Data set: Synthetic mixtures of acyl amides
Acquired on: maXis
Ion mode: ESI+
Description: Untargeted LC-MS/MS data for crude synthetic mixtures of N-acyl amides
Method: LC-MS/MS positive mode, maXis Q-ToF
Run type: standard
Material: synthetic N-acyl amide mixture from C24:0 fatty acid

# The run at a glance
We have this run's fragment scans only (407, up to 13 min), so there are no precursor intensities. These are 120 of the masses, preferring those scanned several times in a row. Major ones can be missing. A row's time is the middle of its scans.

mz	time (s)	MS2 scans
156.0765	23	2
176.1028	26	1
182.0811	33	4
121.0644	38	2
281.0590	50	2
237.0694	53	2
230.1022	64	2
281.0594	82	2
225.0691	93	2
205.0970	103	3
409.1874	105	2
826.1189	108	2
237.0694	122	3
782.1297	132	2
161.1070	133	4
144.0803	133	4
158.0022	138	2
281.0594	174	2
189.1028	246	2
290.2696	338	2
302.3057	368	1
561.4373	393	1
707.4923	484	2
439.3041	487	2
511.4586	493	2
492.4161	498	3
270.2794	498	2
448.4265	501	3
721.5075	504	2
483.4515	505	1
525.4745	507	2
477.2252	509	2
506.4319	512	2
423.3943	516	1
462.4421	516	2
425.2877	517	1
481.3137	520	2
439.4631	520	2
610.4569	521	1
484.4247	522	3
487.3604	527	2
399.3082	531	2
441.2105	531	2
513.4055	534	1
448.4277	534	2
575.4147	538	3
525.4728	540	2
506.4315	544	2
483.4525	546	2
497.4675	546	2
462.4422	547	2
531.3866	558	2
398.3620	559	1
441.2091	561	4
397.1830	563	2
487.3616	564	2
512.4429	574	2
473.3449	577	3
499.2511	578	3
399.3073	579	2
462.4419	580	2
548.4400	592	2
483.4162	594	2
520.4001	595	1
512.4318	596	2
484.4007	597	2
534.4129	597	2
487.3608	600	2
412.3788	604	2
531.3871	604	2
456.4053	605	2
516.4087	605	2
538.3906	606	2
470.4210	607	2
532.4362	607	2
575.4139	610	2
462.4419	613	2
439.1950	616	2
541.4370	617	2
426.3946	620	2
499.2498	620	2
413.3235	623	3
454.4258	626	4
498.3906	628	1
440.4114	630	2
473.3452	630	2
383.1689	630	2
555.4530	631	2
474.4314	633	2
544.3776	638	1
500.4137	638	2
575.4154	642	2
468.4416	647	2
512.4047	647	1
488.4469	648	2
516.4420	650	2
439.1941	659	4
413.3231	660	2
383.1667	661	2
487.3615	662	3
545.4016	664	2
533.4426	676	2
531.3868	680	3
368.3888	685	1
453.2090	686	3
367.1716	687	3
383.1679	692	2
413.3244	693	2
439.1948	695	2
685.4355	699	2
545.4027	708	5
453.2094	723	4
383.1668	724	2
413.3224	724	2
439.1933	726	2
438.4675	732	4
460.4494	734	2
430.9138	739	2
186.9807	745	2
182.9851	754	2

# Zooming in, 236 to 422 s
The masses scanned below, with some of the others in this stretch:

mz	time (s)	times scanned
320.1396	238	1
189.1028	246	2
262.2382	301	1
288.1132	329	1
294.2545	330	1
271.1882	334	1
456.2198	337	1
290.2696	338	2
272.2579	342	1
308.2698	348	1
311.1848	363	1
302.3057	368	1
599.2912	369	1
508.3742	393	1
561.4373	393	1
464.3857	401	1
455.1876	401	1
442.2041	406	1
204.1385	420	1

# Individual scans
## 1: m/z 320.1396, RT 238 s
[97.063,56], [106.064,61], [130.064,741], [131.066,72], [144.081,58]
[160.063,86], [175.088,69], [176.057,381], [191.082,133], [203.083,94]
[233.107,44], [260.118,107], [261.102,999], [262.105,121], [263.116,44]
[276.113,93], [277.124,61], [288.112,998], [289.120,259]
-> C19H18N3O2+; most likely C19H17N3O2 as [M+H]+. No structure assigned. Estimated probability 0.78.
Peaks: m/z 106.064 C7H8N+; m/z 130.064 C9H8N+; m/z 176.057 C9H8N2O2+•; m/z 233.107 C16H13N2+; m/z 260.118 C17H14N3+; m/z 261.102 C17H13N2O+; m/z 263.116 C17H15N2O+; m/z 276.113 C17H14N3O+; m/z 288.112 C18H14N3O+; m/z 289.120 C18H15N3O+•

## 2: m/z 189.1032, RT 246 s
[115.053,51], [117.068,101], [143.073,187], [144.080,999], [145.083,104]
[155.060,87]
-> [M+H]+ of C11H12N2O; best candidate, uncertain: N-[2-(1H-indol-3-yl)ethyl]formamide, O=CNCCc1c[nH]c2ccccc12. Estimated probability 0.55. Class: Indoles and derivatives.
Structure candidates for C11H12N2O [M+H]+, most likely first: N-[2-(1H-indol-3-yl)ethyl]formamide, O=CNCCc1c[nH]c2ccccc12 (55%); N-[1-(1H-indol-3-yl)ethyl]formamide, CC(NC=O)c1c[nH]c2ccccc12 (6%); none of these (39%)
Peaks: m/z 115.053 C9H7+; m/z 143.073 C10H9N+•; m/z 144.080 C10H10N+; m/z 155.060 C10H7N2+

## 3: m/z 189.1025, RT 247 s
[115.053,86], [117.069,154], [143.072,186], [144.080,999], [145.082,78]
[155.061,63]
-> [M+H]+ of C11H12N2O; best candidate, uncertain: N-[2-(1H-indol-3-yl)ethyl]formamide, O=CNCCc1c[nH]c2ccccc12. Estimated probability 0.55. Class: Indoles and derivatives.
Structure candidates for C11H12N2O [M+H]+, most likely first: N-[2-(1H-indol-3-yl)ethyl]formamide, O=CNCCc1c[nH]c2ccccc12 (55%); N-[1-(1H-indol-3-yl)ethyl]formamide, CC(NC=O)c1c[nH]c2ccccc12 (6%); none of these (39%)
Peaks: m/z 115.053 C9H7+; m/z 117.069 C9H9+; m/z 143.072 C10H9N+•; m/z 144.080 C10H10N+

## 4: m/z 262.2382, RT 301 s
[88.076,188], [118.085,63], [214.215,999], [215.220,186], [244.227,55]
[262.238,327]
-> C14H32NO3+; most likely C14H31NO3 as [M+H]+. No structure assigned. Estimated probability 0.82.
Structure candidates for C14H31NO3 [M+H]+, most likely first: N,N-bis(2-hydroxyethyl)decan-1-amine oxide, CCCCCCCCCC[N+]([O-])(CCO)CCO (35%); none of these (65%)
Peaks: m/z 88.076 C4H10NO+; m/z 118.085 C5H12NO2+; m/z 214.215 C13H28NO+; m/z 244.227 C14H30NO2+; m/z 262.238 C14H32NO3+ precursor

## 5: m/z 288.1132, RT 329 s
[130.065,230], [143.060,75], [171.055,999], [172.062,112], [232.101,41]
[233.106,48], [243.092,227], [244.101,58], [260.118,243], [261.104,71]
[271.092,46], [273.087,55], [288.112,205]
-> C18H14N3O+; most likely C18H13N3O as [M+H]+. No structure assigned. Estimated probability 0.92.
Structure candidates for C18H13N3O [M+H]+, most likely first: O=C1Nc2c([nH]c3ccccc23)C1c1c[nH]c2ccccc12 (in silico) (15%); none of these (85%)
Peaks: m/z 130.065 C9H8N+; m/z 143.060 C9H7N2+; m/z 171.055 C10H7N2O+; m/z 172.062 C10H8N2O+•; m/z 233.106 C16H13N2+; m/z 260.118 C17H14N3+; m/z 288.112 C18H14N3O+ precursor

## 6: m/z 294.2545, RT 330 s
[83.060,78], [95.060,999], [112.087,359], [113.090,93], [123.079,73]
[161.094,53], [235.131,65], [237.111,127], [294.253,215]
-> C17H32N3O+; most likely C17H31N3O as [M+H]+. No structure assigned. Estimated probability 0.96. Class: Fatty Acyls.
Peaks: m/z 83.060 C4H7N2+; m/z 95.060 C5H7N2+; m/z 112.087 C5H10N3+; m/z 294.253 C17H32N3O+ precursor

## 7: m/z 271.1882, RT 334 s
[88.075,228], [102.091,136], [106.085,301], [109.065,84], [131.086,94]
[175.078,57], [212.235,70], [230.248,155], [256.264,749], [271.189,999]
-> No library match. Formula: undetermined. Small ions: 106.085 C4H12NO2+.

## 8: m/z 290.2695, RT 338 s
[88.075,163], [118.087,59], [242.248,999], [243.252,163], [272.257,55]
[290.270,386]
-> C16H36NO3+; most likely C16H35NO3 as [M+H]+. No structure assigned. Estimated probability 0.81. Class: Organonitrogen compounds.
Structure candidates for C16H35NO3 [M+H]+, most likely first: N,N-bis(2-hydroxyethyl)dodecan-1-amine oxide, CCCCCCCCCCCC[N+]([O-])(CCO)CCO (46%); none of these (54%)
Peaks: m/z 88.075 C4H10NO+; m/z 242.248 C15H32NO+; m/z 272.257 C16H34NO2+; m/z 290.270 C16H36NO3+ precursor

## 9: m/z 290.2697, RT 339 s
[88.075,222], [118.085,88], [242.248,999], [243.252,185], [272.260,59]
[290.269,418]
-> Best ion formula, uncertain: C16H36NO3+.

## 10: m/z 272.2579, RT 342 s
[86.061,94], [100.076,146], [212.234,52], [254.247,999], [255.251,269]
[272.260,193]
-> C16H34NO2+; most likely C16H33NO2 as [M+H]+. No structure assigned. Estimated probability 0.81.
Structure candidates for C16H33NO2 [M+H]+, most likely first: CCCCCCCCCCCCN1CCOC(O)C1 (in silico) (11%); none of these (89%)
Peaks: m/z 100.076 C5H10NO+; m/z 254.247 C16H32NO+; m/z 272.260 C16H34NO2+ precursor

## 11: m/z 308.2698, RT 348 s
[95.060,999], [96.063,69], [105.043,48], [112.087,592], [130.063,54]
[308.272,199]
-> C18H34N3O+; most likely C18H33N3O as [M+H]+. No structure assigned. Estimated probability 1.00. Class: Fatty Acyls.
Peaks: m/z 95.060 C5H7N2+; m/z 112.087 C5H10N3+; m/z 308.272 C18H34N3O+ precursor

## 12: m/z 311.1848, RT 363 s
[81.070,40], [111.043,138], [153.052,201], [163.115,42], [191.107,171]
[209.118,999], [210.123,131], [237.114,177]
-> Best ion formula, uncertain: C17H27O5+. The call may need more than this one scan.

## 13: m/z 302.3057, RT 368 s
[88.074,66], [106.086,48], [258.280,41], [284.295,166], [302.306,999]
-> Ion formula C18H40NO2+; adduct and structure open. Estimated probability 1.00.
Peaks: m/z 284.295 C18H38NO+; m/z 302.306 C18H40NO2+ precursor

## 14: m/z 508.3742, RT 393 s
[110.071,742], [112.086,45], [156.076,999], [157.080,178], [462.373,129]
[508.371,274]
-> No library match. Tentative formulas, best first: C28H50N3O5+, score 0.33. Small ions: 156.076 C6H10N3O2+, 110.071 C5H8N3+.

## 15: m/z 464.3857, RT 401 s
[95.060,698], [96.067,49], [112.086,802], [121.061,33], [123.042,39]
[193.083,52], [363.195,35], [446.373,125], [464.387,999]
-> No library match. Tentative formulas, best first: C27H50N3O3+, score 0.84. If right, neutral C27H49N3O3, [M+H]+. Assuming C27H50N3O3+: peaks explained: 446.373 C27H48N3O2+, 112.086 C5H10N3+, 95.060 C5H7N2+. Neutral losses: H2O to 446.373.

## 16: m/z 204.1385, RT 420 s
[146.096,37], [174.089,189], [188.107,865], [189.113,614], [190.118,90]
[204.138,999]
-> C13H18NO+; most likely C13H17NO as [M+H]+. No structure assigned. Estimated probability 0.85.
Peaks: m/z 146.096 C10H12N+; m/z 188.107 C12H14NO+; m/z 189.113 C12H15NO+•; m/z 204.138 C13H18NO+ precursor

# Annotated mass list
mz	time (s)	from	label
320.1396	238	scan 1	probably C19H17N3O2 [M+H]+
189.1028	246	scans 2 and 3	tentatively N-[2-(1H-indol-3-yl)ethyl]formamide, C11H12N2O [M+H]+
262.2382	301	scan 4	probably C14H31NO3 [M+H]+
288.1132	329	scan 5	probably C18H13N3O [M+H]+
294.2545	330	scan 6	probably C17H31N3O [M+H]+
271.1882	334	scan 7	unknown
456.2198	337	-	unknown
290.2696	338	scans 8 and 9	probably C16H35NO3 [M+H]+
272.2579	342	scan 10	probably C16H33NO2 [M+H]+
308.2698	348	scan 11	probably C18H33N3O [M+H]+
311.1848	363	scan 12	tentatively C17H27O5+
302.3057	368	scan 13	C18H40NO2+
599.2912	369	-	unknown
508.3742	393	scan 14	unknown
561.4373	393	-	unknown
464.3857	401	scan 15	unknown
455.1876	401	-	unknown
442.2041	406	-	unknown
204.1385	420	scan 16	probably C13H17NO [M+H]+